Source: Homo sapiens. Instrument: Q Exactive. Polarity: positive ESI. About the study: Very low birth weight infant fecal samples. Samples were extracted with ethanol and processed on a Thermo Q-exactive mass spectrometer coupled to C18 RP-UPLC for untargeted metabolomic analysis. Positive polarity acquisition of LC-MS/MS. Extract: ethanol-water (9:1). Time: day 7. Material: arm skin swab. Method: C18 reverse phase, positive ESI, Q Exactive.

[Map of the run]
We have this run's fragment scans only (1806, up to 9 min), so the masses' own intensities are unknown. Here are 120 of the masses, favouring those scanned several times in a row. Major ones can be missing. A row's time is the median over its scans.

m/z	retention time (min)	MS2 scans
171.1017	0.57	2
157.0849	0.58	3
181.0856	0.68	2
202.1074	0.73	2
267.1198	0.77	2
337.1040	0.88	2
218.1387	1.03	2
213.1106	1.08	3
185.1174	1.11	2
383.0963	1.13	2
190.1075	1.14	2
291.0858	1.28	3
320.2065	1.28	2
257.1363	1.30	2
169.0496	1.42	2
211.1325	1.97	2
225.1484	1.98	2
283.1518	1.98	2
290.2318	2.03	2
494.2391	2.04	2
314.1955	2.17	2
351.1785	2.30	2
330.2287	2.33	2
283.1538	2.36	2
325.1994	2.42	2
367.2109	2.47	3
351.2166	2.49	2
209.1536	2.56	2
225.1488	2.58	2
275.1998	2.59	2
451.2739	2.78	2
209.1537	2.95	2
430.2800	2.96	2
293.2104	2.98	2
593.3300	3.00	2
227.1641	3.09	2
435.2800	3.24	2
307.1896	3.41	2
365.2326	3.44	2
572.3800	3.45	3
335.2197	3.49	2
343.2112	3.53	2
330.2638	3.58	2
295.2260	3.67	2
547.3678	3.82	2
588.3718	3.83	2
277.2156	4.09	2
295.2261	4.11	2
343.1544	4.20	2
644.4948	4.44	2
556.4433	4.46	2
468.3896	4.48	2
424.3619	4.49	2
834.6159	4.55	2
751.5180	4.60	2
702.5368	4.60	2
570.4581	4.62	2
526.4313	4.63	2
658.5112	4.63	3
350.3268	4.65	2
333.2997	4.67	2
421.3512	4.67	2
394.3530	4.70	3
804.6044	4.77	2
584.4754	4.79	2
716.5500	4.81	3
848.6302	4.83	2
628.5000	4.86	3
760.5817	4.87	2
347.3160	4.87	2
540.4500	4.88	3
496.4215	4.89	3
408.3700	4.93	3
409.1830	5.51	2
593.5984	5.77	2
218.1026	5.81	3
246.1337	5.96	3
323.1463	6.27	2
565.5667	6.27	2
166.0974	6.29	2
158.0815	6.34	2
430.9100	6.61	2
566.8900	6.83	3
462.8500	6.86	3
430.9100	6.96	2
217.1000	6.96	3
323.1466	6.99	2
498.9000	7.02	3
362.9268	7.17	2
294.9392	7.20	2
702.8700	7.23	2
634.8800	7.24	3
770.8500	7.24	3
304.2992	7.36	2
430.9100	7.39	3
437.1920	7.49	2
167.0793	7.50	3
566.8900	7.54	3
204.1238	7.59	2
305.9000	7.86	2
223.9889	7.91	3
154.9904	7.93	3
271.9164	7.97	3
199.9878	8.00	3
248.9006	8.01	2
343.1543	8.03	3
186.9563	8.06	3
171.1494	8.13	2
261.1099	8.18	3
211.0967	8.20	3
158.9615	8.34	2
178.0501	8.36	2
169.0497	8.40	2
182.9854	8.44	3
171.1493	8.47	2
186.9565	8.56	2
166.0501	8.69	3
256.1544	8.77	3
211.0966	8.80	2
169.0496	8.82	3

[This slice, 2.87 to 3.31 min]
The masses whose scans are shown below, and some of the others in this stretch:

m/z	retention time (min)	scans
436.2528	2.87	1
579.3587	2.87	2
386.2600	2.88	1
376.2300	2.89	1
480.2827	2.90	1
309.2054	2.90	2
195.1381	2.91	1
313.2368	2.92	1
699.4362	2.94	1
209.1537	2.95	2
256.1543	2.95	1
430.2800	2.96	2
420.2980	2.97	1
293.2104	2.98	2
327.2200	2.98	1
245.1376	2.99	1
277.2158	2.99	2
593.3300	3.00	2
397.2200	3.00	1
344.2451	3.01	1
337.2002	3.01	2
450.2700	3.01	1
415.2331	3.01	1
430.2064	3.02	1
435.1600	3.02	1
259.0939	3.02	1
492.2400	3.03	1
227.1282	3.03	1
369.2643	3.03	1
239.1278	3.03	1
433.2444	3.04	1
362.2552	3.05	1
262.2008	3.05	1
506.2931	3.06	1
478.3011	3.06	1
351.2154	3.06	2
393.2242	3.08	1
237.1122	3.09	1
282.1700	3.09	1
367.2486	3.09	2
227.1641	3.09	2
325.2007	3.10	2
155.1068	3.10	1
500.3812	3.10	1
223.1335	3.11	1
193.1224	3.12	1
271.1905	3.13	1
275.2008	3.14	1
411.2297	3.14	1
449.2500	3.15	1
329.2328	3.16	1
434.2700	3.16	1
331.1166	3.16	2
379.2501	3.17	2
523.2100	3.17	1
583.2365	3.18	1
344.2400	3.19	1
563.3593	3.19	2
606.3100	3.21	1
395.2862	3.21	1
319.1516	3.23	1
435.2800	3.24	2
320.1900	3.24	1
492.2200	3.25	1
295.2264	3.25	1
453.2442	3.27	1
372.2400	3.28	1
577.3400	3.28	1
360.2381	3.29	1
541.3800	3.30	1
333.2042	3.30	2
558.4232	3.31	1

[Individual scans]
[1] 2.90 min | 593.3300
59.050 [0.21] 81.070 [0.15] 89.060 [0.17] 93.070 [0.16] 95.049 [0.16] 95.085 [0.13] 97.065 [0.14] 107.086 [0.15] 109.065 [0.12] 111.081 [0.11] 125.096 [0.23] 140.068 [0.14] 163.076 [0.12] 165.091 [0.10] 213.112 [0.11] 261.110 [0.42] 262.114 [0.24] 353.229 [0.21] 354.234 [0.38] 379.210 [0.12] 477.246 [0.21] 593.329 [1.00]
Tentative composition C30H50NaO10+. Another ion of the same compound would help confirm this.
Peaks: 593.329 C30H50NaO10+ (precursor); 477.246 C24H38NaO8+ (C6H12O2 lost); 353.229 C18H34NaO5+; 261.110 C13H18NaO4+; 213.112 C11H17O4+; 165.091 C10H13O2+; 163.076 C10H11O2+; 125.096 C8H13O+; 111.081 C7H11O+; 109.065 C7H9O+; 107.086 C8H11+; 97.065 C6H9O+; 95.085 C7H11+; 95.049 C6H7O+; 93.070 C7H9+; 89.060 C4H9O2+; 81.070 C6H9+; 59.050 C3H7O+

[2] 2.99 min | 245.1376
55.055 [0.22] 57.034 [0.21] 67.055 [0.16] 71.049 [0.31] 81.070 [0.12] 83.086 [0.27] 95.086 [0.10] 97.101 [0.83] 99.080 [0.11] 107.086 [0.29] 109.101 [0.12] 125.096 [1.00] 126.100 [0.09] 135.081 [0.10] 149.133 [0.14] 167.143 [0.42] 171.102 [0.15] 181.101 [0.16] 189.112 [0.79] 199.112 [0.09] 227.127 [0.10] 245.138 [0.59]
Composition C12H21O5+; not identified further.
Peaks: 245.138 C12H21O5+ (precursor); 227.127 C12H19O4+ (H2O lost); 189.112 C9H17O4+ (C3H4O lost); 171.102 C9H15O3+ (C3H6O2 lost); 167.143 C11H19O+ (CH2O4 lost); 149.133 C11H17+ (CH4O5 lost); 135.081 C9H11O+; 125.096 C8H13O+ (C4H8O4 lost); 109.101 C8H13+ (C4H8O5 lost); 107.086 C8H11+ (C4H10O5 lost); 99.080 C6H11O+ (C6H10O4 lost); 97.101 C7H13+ (C5H8O5 lost); 95.086 C7H11+ (C5H10O5 lost); 83.086 C6H11+ (C6H10O5 lost); 81.070 C6H9+ (C6H12O5 lost); 71.049 C4H7O+ (C8H14O4 lost); 67.055 C5H7+ (C7H14O5 lost); 57.034 C3H5O+ (C9H16O4 lost); 55.055 C4H7+ (C8H14O5 lost)

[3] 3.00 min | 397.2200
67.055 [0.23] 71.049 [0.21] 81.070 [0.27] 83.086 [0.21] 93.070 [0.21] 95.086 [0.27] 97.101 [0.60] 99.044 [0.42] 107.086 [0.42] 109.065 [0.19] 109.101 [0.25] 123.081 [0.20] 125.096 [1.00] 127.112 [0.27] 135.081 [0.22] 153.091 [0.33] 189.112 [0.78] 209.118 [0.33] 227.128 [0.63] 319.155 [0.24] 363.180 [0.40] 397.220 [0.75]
Tentative composition C19H34NaO7+. Another ion of the same compound would help confirm this.
Peaks: 397.220 C19H34NaO7+ (precursor); 227.128 C12H19O4+ (C7H15NaO3 lost); 209.118 C12H17O3+; 189.112 C9H17O4+; 153.091 C9H13O2+; 135.081 C9H11O+; 127.112 C8H15O+; 125.096 C8H13O+; 109.101 C8H13+; 109.065 C7H9O+; 107.086 C8H11+; 99.044 C5H7O2+; 97.101 C7H13+; 95.086 C7H11+; 93.070 C7H9+; 83.086 C6H11+; 81.070 C6H9+; 71.049 C4H7O+; 67.055 C5H7+

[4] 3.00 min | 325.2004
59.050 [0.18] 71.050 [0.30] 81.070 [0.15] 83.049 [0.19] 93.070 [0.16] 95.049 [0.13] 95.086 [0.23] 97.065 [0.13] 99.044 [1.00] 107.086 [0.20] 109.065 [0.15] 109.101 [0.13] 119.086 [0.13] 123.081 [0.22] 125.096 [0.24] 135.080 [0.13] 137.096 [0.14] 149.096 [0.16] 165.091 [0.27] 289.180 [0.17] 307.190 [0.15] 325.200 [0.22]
Composition C18H29O5+; not identified further.
Peaks: 325.200 C18H29O5+ (precursor); 307.190 C18H27O4+ (H2O lost); 289.180 C18H25O3+ (2 H2O lost); 165.091 C10H13O2+ (C8H16O3 lost); 149.096 C10H13O+ (C8H16O4 lost); 137.096 C9H13O+ (C9H16O4 lost); 135.080 C9H11O+ (C9H18O4 lost); 125.096 C8H13O+; 119.086 C9H11+; 109.101 C8H13+; 109.065 C7H9O+; 107.086 C8H11+; 99.044 C5H7O2+; 97.065 C6H9O+; 95.086 C7H11+; 95.049 C6H7O+; 93.070 C7H9+; 83.049 C5H7O+; 81.070 C6H9+; 71.050 C4H7O+; 59.050 C3H7O+

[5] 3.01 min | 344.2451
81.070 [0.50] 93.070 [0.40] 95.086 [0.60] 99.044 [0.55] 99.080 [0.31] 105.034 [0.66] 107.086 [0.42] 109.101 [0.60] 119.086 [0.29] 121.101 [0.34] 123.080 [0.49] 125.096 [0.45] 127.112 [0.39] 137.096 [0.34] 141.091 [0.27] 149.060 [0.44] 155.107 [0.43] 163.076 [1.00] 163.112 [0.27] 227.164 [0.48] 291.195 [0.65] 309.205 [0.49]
Ion C18H34NO5+, likely [M+NH4]+ of C18H30O5; structure open.
Peaks: 309.205 C18H29O4+ (H2O + NH3 lost); 291.195 C18H27O3+ (2 H2O + NH3 lost); 227.164 C13H23O3+ (C5H11NO2 lost); 163.112 C11H15O+; 163.076 C10H11O2+; 155.107 C9H15O2+ (C9H19NO3 lost); 149.060 C9H9O2+; 141.091 C8H13O2+; 137.096 C9H13O+; 127.112 C8H15O+; 125.096 C8H13O+; 121.101 C9H13+; 119.086 C9H11+; 109.101 C8H13+; 107.086 C8H11+; 105.034 C7H5O+; 99.080 C6H11O+; 99.044 C5H7O2+; 95.086 C7H11+; 93.070 C7H9+; 81.070 C6H9+

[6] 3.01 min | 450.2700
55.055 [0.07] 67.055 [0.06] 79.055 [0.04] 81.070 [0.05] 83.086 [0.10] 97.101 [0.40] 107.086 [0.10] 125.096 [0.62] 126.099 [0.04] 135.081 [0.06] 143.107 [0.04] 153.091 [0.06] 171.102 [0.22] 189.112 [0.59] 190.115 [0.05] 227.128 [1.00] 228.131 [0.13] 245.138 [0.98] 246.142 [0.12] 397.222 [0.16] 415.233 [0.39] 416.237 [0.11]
Tentative composition C21H40NO9+.
Peaks: 415.233 C21H35O8+ (H2O + NH3 lost); 397.222 C21H33O7+ (2 H2O + NH3 lost); 245.138 C12H21O5+; 227.128 C12H19O4+; 189.112 C9H17O4+; 171.102 C9H15O3+; 153.091 C9H13O2+; 143.107 C8H15O2+; 135.081 C9H11O+; 125.096 C8H13O+; 107.086 C8H11+; 97.101 C7H13+; 83.086 C6H11+; 81.070 C6H9+; 67.055 C5H7+; 55.055 C4H7+

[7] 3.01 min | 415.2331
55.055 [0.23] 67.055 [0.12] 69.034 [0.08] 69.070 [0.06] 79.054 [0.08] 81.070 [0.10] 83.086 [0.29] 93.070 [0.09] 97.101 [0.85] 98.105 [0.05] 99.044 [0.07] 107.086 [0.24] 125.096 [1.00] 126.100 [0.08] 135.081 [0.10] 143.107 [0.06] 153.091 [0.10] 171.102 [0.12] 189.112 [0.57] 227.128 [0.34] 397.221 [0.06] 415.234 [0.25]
Composition C21H35O8+; not identified further.
Peaks: 415.234 C21H35O8+ (precursor); 397.221 C21H33O7+ (H2O lost); 227.128 C12H19O4+ (C9H16O4 lost); 189.112 C9H17O4+; 171.102 C9H15O3+; 153.091 C9H13O2+; 143.107 C8H15O2+; 135.081 C9H11O+; 125.096 C8H13O+; 107.086 C8H11+; 99.044 C5H7O2+; 97.101 C7H13+; 93.070 C7H9+; 83.086 C6H11+; 81.070 C6H9+; 79.054 C6H7+; 69.070 C5H9+; 69.034 C4H5O+; 67.055 C5H7+; 55.055 C4H7+

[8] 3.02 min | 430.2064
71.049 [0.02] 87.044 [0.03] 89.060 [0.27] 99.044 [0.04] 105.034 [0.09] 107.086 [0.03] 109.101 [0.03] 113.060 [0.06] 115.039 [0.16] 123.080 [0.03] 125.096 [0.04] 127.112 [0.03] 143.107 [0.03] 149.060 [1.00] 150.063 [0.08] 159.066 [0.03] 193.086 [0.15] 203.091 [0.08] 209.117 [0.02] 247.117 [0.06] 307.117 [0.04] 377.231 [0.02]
Ion C20H32NO9+, likely [M+NH4]+ of C20H28O9; structure open. Likely class: Benzene and substituted derivatives.
Peaks: 247.117 C11H19O6+ (C9H13NO3 lost); 203.091 C9H15O5+; 193.086 C11H13O3+; 149.060 C9H9O2+; 125.096 C8H13O+; 115.039 C5H7O3+; 113.060 C6H9O2+; 105.034 C7H5O+; 99.044 C5H7O2+; 89.060 C4H9O2+
Possible structures for C20H28O9 [M+NH4]+ (probability): O=C(CCCC(=O)OCCOCCOC(=O)c1ccccc1)OCCOCCO (in silico): 0.13; other: 0.87

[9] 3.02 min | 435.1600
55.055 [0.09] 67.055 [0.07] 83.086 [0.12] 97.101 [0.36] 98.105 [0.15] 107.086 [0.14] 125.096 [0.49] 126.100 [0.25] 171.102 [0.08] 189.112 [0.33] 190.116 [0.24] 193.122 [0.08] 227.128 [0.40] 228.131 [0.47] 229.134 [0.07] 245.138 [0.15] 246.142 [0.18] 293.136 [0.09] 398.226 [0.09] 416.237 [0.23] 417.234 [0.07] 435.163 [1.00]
Appears at about the same time as scan 8, and together they fit one molecule, C20H28O9, as [M+NH4]+ there and [M+Na]+ here. Without that clue: By mass alone: 107.086 C8H11+, 97.101 C7H13+, 83.086 C6H11+, 67.055 C5H7+, 55.055 C4H7+. No confident formula. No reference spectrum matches.

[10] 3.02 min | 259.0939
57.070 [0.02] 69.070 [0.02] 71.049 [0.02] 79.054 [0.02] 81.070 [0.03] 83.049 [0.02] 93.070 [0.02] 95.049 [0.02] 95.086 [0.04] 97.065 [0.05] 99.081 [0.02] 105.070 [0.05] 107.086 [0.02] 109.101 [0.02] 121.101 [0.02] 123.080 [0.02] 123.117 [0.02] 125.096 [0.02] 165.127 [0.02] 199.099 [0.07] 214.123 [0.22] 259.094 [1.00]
Tentative composition C13H16NaO4+. This scan alone may not settle the call.

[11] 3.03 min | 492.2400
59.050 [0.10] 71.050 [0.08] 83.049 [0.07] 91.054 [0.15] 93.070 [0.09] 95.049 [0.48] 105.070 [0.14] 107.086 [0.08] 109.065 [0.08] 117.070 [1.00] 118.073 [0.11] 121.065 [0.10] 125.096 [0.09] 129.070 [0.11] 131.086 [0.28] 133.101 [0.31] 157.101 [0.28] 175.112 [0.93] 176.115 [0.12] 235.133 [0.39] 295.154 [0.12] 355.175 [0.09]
Ion C22H38NO11+, likely [M+NH4]+ of C22H34O11; structure open. This scan alone may not settle the call.
Peaks: 355.175 C18H27O7+ (C4H11NO4 lost); 295.154 C16H23O5+ (C6H15NO6 lost); 235.133 C14H19O3+; 175.112 C12H15O+; 157.101 C12H13+; 133.101 C10H13+; 131.086 C10H11+; 129.070 C10H9+; 125.096 C8H13O+; 121.065 C8H9O+; 117.070 C9H9+; 109.065 C7H9O+; 107.086 C8H11+; 105.070 C8H9+; 95.049 C6H7O+; 93.070 C7H9+; 91.054 C7H7+; 83.049 C5H7O+; 71.050 C4H7O+; 59.050 C3H7O+

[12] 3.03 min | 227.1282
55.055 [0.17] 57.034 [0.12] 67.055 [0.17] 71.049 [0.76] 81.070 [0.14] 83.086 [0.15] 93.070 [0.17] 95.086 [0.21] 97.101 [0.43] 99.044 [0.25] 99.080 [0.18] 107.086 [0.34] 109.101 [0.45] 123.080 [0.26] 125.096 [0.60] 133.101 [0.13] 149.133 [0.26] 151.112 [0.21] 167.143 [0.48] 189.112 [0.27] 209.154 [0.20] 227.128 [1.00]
Composition C12H19O4+; not identified further. Possibly formed in the source.
Peaks: 227.128 C12H19O4+ (precursor); 189.112 C9H17O4+ (C3H2 lost); 151.112 C10H15O+ (C2H4O3 lost); 149.133 C11H17+ (CH2O4 lost); 133.101 C10H13+ (C2H6O4 lost); 125.096 C8H13O+ (C4H6O3 lost); 109.101 C8H13+ (C4H6O4 lost); 107.086 C8H11+ (C4H8O4 lost); 99.080 C6H11O+ (C6H8O3 lost); 99.044 C5H7O2+ (C7H12O2 lost); 97.101 C7H13+ (C5H6O4 lost); 95.086 C7H11+ (C5H8O4 lost); 93.070 C7H9+ (C5H10O4 lost); 83.086 C6H11+ (C6H8O4 lost); 81.070 C6H9+ (C6H10O4 lost); 71.049 C4H7O+ (C8H12O3 lost); 67.055 C5H7+ (C7H12O4 lost); 57.034 C3H5O+ (C9H14O3 lost); 55.055 C4H7+ (C8H12O4 lost)

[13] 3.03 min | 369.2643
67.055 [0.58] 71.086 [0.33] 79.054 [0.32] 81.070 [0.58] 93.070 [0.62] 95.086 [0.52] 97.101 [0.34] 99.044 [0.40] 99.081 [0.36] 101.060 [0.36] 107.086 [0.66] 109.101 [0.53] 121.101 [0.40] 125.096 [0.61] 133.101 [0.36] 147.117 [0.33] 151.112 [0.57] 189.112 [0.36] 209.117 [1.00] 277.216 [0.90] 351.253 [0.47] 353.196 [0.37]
Tentative composition C21H37O5+.
Peaks: 351.253 C21H35O4+ (H2O lost); 277.216 C18H29O2+ (C3H8O3 lost); 209.117 C12H17O3+ (C9H20O2 lost); 189.112 C9H17O4+ (C12H20O lost); 151.112 C10H15O+; 147.117 C11H15+; 133.101 C10H13+; 125.096 C8H13O+; 121.101 C9H13+; 109.101 C8H13+; 107.086 C8H11+; 101.060 C5H9O2+; 99.081 C6H11O+; 99.044 C5H7O2+; 97.101 C7H13+; 95.086 C7H11+; 93.070 C7H9+; 81.070 C6H9+; 79.054 C6H7+; 71.086 C5H11+; 67.055 C5H7+

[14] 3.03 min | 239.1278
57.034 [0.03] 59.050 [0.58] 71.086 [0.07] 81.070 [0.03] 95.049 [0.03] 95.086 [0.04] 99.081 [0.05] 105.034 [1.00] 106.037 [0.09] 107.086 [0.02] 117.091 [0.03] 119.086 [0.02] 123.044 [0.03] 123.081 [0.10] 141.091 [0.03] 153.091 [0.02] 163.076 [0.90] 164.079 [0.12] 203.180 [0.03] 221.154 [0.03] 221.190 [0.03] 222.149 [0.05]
Ion C13H19O4+, likely [M+H]+ of C13H18O4; structure open. Likely class: Benzene and substituted derivatives.
Peaks: 163.076 C10H11O2+ (C3H8O2 lost); 105.034 C7H5O+ (C6H14O3 lost); 99.081 C6H11O+ (C7H8O3 lost); 71.086 C5H11+ (C8H8O4 lost); 59.050 C3H7O+ (C10H12O3 lost)
Possible structures for C13H18O4 [M+H]+ (probability): 1-(2-hydroxypropoxy)propan-2-yl benzoate, CC(O)COCC(C)OC(=O)c1ccccc1: 0.10; other: 0.90

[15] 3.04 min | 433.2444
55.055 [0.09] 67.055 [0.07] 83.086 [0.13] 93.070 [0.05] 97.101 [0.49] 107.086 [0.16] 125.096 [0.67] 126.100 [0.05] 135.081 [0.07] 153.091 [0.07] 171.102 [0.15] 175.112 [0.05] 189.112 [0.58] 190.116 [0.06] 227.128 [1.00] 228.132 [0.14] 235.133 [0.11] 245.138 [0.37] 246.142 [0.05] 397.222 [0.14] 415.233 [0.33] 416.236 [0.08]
Tentative composition C21H37O9+.
Peaks: 415.233 C21H35O8+ (H2O lost); 397.222 C21H33O7+ (2 H2O lost); 245.138 C12H21O5+ (C9H16O4 lost); 235.133 C14H19O3+; 227.128 C12H19O4+; 189.112 C9H17O4+; 175.112 C12H15O+; 171.102 C9H15O3+; 153.091 C9H13O2+; 135.081 C9H11O+; 125.096 C8H13O+; 107.086 C8H11+; 97.101 C7H13+; 93.070 C7H9+; 83.086 C6H11+; 67.055 C5H7+; 55.055 C4H7+

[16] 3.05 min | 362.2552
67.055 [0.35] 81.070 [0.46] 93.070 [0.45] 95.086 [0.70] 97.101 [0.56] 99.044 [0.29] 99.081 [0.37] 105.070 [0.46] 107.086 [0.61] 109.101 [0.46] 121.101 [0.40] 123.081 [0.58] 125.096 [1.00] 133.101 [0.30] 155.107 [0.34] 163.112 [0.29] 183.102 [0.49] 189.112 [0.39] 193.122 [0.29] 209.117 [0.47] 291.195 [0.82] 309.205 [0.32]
Ion C18H36NO6+, likely [M+NH4]+ of C18H32O6; structure open.
Peaks: 309.205 C18H29O4+ (2 H2O + NH3 lost); 291.195 C18H27O3+; 193.122 C12H17O2+; 189.112 C9H17O4+ (C9H19NO2 lost); 183.102 C10H15O3+; 163.112 C11H15O+; 155.107 C9H15O2+; 133.101 C10H13+; 125.096 C8H13O+; 121.101 C9H13+; 109.101 C8H13+; 107.086 C8H11+; 105.070 C8H9+; 99.081 C6H11O+; 99.044 C5H7O2+; 97.101 C7H13+; 95.086 C7H11+; 93.070 C7H9+; 81.070 C6H9+; 67.055 C5H7+

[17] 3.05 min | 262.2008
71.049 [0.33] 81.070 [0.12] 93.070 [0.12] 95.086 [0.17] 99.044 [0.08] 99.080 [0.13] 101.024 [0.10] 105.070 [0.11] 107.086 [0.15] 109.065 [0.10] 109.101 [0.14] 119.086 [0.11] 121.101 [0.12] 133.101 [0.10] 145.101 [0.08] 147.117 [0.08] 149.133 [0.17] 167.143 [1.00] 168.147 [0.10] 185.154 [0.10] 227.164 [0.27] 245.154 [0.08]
Ion C13H28NO4+, likely [M+NH4]+ of C13H24O4; structure open.
Peaks: 227.164 C13H23O3+ (H2O + NH3 lost); 185.154 C11H21O2+ (C2H7NO2 lost); 167.143 C11H19O+; 149.133 C11H17+; 147.117 C11H15+; 145.101 C11H13+; 133.101 C10H13+; 121.101 C9H13+; 119.086 C9H11+; 109.101 C8H13+; 109.065 C7H9O+; 107.086 C8H11+; 105.070 C8H9+; 101.024 C4H5O3+; 99.080 C6H11O+ (C7H17NO3 lost); 99.044 C5H7O2+; 95.086 C7H11+; 93.070 C7H9+; 81.070 C6H9+; 71.049 C4H7O+ (C9H21NO3 lost)

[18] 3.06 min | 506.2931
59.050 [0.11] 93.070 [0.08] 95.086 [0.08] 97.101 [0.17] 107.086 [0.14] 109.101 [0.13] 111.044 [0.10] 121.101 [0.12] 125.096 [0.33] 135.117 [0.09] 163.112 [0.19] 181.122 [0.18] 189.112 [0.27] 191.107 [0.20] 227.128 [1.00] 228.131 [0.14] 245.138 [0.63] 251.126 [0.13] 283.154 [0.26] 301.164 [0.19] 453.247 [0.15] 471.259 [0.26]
Tentative composition C24H44NO10+.
Peaks: 471.259 C24H39O9+ (H2O + NH3 lost); 453.247 C24H37O8+ (2 H2O + NH3 lost); 301.164 C15H25O6+; 283.154 C15H23O5+; 245.138 C12H21O5+; 227.128 C12H19O4+; 191.107 C12H15O2+; 189.112 C9H17O4+; 181.122 C11H17O2+; 163.112 C11H15O+; 135.117 C10H15+; 125.096 C8H13O+; 121.101 C9H13+; 111.044 C6H7O2+; 109.101 C8H13+; 107.086 C8H11+; 97.101 C7H13+; 95.086 C7H11+; 93.070 C7H9+; 59.050 C3H7O+

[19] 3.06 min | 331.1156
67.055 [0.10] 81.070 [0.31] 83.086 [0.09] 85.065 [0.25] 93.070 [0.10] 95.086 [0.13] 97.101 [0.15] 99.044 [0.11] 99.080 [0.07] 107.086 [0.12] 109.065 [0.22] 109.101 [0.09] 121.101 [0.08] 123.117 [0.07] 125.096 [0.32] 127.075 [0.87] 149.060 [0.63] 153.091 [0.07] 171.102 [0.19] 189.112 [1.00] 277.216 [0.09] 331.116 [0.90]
Ion C16H20NaO6+, likely [M+Na]+ of C16H20O6; structure open. Another ion of the same compound would help confirm this.
Peaks: 331.116 C16H20NaO6+ (precursor); 189.112 C9H17O4+ (C7H3NaO2 lost); 171.102 C9H15O3+ (C7H5NaO3 lost); 153.091 C9H13O2+ (C7H7NaO4 lost); 149.060 C9H9O2+ (C7H11NaO4 lost); 127.075 C7H11O2+; 125.096 C8H13O+; 123.117 C9H15+; 121.101 C9H13+; 109.101 C8H13+; 109.065 C7H9O+; 107.086 C8H11+; 99.080 C6H11O+; 99.044 C5H7O2+; 97.101 C7H13+; 95.086 C7H11+; 93.070 C7H9+; 85.065 C5H9O+; 83.086 C6H11+; 81.070 C6H9+; 67.055 C5H7+

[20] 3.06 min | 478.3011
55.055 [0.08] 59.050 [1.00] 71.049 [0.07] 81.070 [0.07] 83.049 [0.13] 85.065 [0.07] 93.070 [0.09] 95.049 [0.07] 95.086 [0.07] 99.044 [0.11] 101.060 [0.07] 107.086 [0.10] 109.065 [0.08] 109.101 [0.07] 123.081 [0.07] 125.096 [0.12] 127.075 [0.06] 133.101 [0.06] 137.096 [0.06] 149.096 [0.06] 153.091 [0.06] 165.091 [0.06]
Composition C23H44NO9+; not identified further. Another ion of the same compound would help confirm this.
Peaks: 165.091 C10H13O2+; 153.091 C9H13O2+; 149.096 C10H13O+; 137.096 C9H13O+; 133.101 C10H13+; 127.075 C7H11O2+; 125.096 C8H13O+; 109.101 C8H13+; 109.065 C7H9O+; 107.086 C8H11+; 101.060 C5H9O2+; 99.044 C5H7O2+; 95.086 C7H11+; 95.049 C6H7O+; 93.070 C7H9+; 85.065 C5H9O+; 83.049 C5H7O+; 81.070 C6H9+; 71.049 C4H7O+; 59.050 C3H7O+; 55.055 C4H7+

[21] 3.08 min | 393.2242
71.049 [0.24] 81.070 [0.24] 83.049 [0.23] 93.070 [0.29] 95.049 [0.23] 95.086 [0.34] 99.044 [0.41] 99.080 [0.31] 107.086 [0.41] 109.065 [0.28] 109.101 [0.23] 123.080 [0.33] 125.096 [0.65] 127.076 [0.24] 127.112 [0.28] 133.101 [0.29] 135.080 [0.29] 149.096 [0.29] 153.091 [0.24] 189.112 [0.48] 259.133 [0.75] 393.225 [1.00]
Tentative composition C22H33O6+. This scan alone may not settle the call.
Peaks: 393.225 C22H33O6+ (precursor); 259.133 C16H19O3+ (C6H14O3 lost); 189.112 C9H17O4+; 153.091 C9H13O2+; 149.096 C10H13O+; 135.080 C9H11O+; 133.101 C10H13+; 127.112 C8H15O+; 127.076 C7H11O2+; 125.096 C8H13O+; 109.101 C8H13+; 109.065 C7H9O+; 107.086 C8H11+; 99.080 C6H11O+; 99.044 C5H7O2+; 95.086 C7H11+; 95.049 C6H7O+; 93.070 C7H9+; 83.049 C5H7O+; 81.070 C6H9+; 71.049 C4H7O+

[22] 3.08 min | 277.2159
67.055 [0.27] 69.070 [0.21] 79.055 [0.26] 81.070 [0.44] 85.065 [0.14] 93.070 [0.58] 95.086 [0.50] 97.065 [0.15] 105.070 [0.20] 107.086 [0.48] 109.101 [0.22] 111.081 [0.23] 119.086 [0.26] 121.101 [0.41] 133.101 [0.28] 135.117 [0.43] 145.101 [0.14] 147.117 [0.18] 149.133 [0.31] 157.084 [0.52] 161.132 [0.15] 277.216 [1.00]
Composition C18H29O2+; not identified further. Likely class: Fatty Acyls.
Peaks: 277.216 C18H29O2+ (precursor); 161.132 C12H17+ (C6H12O2 lost); 149.133 C11H17+ (C7H12O2 lost); 147.117 C11H15+ (C7H14O2 lost); 145.101 C11H13+ (C7H16O2 lost); 135.117 C10H15+ (C8H14O2 lost); 133.101 C10H13+ (C8H16O2 lost); 121.101 C9H13+ (C9H16O2 lost); 119.086 C9H11+ (C9H18O2 lost); 111.081 C7H11O+ (C11H18O lost); 109.101 C8H13+ (C10H16O2 lost); 107.086 C8H11+ (C10H18O2 lost); 105.070 C8H9+ (C10H20O2 lost); 97.065 C6H9O+ (C12H20O lost); 95.086 C7H11+ (C11H18O2 lost); 93.070 C7H9+ (C11H20O2 lost); 85.065 C5H9O+ (C13H20O lost); 81.070 C6H9+ (C12H20O2 lost); 79.055 C6H7+ (C12H22O2 lost); 69.070 C5H9+; 67.055 C5H7+

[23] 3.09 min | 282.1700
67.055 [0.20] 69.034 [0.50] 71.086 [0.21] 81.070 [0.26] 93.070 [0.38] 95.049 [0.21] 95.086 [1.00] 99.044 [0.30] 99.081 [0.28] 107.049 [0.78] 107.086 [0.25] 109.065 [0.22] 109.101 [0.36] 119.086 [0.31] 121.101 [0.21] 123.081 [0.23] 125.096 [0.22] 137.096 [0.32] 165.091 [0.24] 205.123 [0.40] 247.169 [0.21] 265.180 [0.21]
Ion C15H24NO4+, likely [M+NH4]+ of C15H20O4; structure open.
Peaks: 205.123 C13H17O2+ (C2H7NO2 lost); 165.091 C10H13O2+ (C5H11NO2 lost); 137.096 C9H13O+ (C6H11NO3 lost); 125.096 C8H13O+ (C7H11NO3 lost); 121.101 C9H13+ (C6H11NO4 lost); 119.086 C9H11+ (C6H13NO4 lost); 109.101 C8H13+ (C7H11NO4 lost); 109.065 C7H9O+ (C8H15NO3 lost); 107.086 C8H11+ (C7H13NO4 lost); 107.049 C7H7O+ (C8H17NO3 lost); 99.081 C6H11O+ (C9H13NO3 lost); 99.044 C5H7O2+ (C10H17NO2 lost); 95.086 C7H11+ (C8H13NO4 lost); 95.049 C6H7O+ (C9H17NO3 lost); 93.070 C7H9+ (C8H15NO4 lost); 81.070 C6H9+; 71.086 C5H11+; 69.034 C4H5O+; 67.055 C5H7+

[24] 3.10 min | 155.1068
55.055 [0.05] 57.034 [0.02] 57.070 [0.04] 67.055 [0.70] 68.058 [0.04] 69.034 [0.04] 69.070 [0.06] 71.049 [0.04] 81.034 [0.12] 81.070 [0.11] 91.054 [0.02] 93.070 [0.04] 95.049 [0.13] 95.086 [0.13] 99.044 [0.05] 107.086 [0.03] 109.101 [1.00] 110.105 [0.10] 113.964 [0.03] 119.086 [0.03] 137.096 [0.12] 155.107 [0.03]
Composition C9H15O2+; not identified further.
Peaks: 155.107 C9H15O2+ (precursor); 137.096 C9H13O+ (H2O lost); 109.101 C8H13+ (CH2O2 lost); 99.044 C5H7O2+ (C4H8 lost); 95.086 C7H11+ (C2H4O2 lost); 95.049 C6H7O+ (C3H8O lost); 93.070 C7H9+ (C2H6O2 lost); 81.070 C6H9+ (C3H6O2 lost); 81.034 C5H5O+ (C4H10O lost); 69.070 C5H9+ (C4H6O2 lost); 69.034 C4H5O+ (C5H10O lost); 67.055 C5H7+ (C4H8O2 lost); 55.055 C4H7+ (C5H8O2 lost)

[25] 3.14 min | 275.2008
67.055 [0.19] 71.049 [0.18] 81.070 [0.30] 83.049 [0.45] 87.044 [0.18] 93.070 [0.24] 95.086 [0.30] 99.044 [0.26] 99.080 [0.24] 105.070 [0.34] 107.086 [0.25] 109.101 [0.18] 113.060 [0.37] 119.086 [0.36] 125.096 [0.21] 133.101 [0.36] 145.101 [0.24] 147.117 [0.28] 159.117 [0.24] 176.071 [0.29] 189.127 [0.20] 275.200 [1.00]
Composition C18H27O2+; not identified further.
Peaks: 275.200 C18H27O2+ (precursor); 189.127 C13H17O+ (C5H10O lost); 159.117 C12H15+ (C6H12O2 lost); 147.117 C11H15+ (C7H12O2 lost); 145.101 C11H13+ (C7H14O2 lost); 133.101 C10H13+ (C8H14O2 lost); 125.096 C8H13O+ (C10H14O lost); 119.086 C9H11+ (C9H16O2 lost); 113.060 C6H9O2+ (C12H18 lost); 109.101 C8H13+ (C10H14O2 lost); 107.086 C8H11+ (C10H16O2 lost); 105.070 C8H9+ (C10H18O2 lost); 99.080 C6H11O+ (C12H16O lost); 99.044 C5H7O2+ (C13H20 lost); 95.086 C7H11+ (C11H16O2 lost); 93.070 C7H9+ (C11H18O2 lost); 87.044 C4H7O2+ (C14H20 lost); 83.049 C5H7O+ (C13H20O lost); 81.070 C6H9+ (C12H18O2 lost); 71.049 C4H7O+; 67.055 C5H7+

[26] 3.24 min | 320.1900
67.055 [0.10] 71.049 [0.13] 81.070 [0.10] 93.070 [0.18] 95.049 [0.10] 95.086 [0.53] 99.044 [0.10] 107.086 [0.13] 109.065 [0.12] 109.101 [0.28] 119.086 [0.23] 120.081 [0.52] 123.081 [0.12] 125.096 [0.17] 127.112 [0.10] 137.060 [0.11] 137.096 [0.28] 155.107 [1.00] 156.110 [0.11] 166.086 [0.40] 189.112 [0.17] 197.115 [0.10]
By mass alone: 120.081 C8H10N+, 119.086 C9H11+, 109.101 C8H13+, 107.086 C8H11+, 95.086 C7H11+, 93.070 C7H9+, 81.070 C6H9+, 67.055 C5H7+. Often a marker: 120.081 (phenylalanine immonium); isomers are possible. Ranked ion formulas (unconfirmed): C15H30NO4S+, score 0.16. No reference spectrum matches.

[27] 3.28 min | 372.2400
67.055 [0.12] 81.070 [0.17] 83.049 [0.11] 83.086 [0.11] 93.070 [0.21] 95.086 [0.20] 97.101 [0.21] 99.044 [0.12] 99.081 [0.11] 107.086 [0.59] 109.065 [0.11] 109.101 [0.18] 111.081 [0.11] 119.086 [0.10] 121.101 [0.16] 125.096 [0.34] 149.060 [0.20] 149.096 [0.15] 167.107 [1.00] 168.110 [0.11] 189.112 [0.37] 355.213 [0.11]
Ion C19H34NO6+, likely [M+NH4]+ of C19H30O6; structure open.
Peaks: 355.213 C19H31O6+ (NH3 lost); 189.112 C9H17O4+ (C10H17NO2 lost); 167.107 C10H15O2+; 149.096 C10H13O+; 149.060 C9H9O2+; 125.096 C8H13O+; 121.101 C9H13+; 119.086 C9H11+; 111.081 C7H11O+; 109.101 C8H13+; 109.065 C7H9O+; 107.086 C8H11+; 99.081 C6H11O+; 99.044 C5H7O2+; 97.101 C7H13+; 95.086 C7H11+; 93.070 C7H9+; 83.086 C6H11+; 83.049 C5H7O+; 81.070 C6H9+; 67.055 C5H7+

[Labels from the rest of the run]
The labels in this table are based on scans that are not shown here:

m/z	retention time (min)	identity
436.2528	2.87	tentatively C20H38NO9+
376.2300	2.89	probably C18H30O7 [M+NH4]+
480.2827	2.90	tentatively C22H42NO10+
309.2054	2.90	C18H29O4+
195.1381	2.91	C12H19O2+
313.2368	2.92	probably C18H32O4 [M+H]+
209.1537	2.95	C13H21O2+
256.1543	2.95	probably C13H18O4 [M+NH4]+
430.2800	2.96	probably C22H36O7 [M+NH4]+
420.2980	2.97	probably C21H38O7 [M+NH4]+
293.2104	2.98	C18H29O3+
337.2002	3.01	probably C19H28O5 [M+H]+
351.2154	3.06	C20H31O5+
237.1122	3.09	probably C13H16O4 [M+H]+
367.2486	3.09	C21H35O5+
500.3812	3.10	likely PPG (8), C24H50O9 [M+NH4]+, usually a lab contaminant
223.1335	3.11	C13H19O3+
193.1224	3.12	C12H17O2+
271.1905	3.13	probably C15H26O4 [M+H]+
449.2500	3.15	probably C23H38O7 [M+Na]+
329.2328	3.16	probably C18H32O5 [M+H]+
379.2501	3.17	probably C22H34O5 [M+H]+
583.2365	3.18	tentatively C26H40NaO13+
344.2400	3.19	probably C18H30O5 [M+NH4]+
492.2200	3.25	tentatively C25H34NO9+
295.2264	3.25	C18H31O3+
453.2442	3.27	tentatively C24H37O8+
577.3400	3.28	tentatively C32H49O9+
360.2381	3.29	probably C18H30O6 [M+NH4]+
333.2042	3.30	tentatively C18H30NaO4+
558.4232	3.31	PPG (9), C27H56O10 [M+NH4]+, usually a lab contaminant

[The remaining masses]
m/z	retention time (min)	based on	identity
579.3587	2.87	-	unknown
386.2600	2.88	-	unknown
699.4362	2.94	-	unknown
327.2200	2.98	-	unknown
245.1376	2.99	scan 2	C12H21O5+
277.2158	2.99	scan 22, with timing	probably [M+H-2H2O]+ of the molecule that gives 313.2368 (C18H32O4)
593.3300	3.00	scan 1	tentatively C30H50NaO10+
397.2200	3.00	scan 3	tentatively C19H34NaO7+
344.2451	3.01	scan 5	probably C18H30O5 [M+NH4]+
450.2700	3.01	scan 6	tentatively C21H40NO9+
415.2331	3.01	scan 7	C21H35O8+
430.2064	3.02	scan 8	probably C20H28O9 [M+NH4]+
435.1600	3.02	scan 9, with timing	probably [M+Na]+ of the molecule that gives 430.2064 (C20H28O9)
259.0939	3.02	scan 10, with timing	probably [M+Na]+ of the molecule that gives 237.1122 (C13H16O4)
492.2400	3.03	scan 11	probably C22H34O11 [M+NH4]+
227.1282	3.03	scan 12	C12H19O4+
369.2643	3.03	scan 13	tentatively C21H37O5+
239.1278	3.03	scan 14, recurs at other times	probably C13H18O4 [M+H]+ (perhaps background, or a peak's tail)
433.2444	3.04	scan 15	tentatively C21H37O9+
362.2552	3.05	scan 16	probably C18H32O6 [M+NH4]+
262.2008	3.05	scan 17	probably C13H24O4 [M+NH4]+
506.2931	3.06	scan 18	tentatively C24H44NO10+
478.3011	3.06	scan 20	probably C23H44NO9+
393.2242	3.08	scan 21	tentatively C22H33O6+
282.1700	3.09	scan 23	probably C15H20O4 [M+NH4]+
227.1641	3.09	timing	probably [M+H-H2O]+ of the molecule that gives 262.2008 (C13H24O4)
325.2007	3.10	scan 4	C18H29O5+
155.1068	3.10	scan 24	C9H15O2+
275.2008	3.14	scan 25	C18H27O2+
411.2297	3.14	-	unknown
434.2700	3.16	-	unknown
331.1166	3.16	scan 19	probably C16H20O6 [M+Na]+
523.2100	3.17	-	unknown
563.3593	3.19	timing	probably [2M+Na]+ of the molecule that gives 271.1905 (C15H26O4)
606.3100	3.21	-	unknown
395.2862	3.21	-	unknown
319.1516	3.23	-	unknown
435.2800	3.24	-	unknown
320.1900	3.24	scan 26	unknown
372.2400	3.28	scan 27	probably C19H30O6 [M+NH4]+
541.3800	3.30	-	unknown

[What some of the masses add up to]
- At 2.92 min, 2 masses probably come from one molecule, C18H32O4: 313.2368 [M+H]+ and 277.2158 [M+H-2H2O]+.
- At 3.02 min, 2 masses probably come from one molecule, C20H28O9: 430.2064 [M+NH4]+ and 435.1600 [M+Na]+.
- At 3.05 min, 2 masses probably come from one molecule, C13H24O4: 262.2008 [M+NH4]+ and 227.1641 [M+H-H2O]+.
- At 3.09 min, 2 masses probably come from one molecule, C13H16O4: 237.1122 [M+H]+ and 259.0939 [M+Na]+.
- At 3.13 min, 2 masses probably come from one molecule, C15H26O4: 271.1905 [M+H]+ and 563.3593 [2M+Na]+.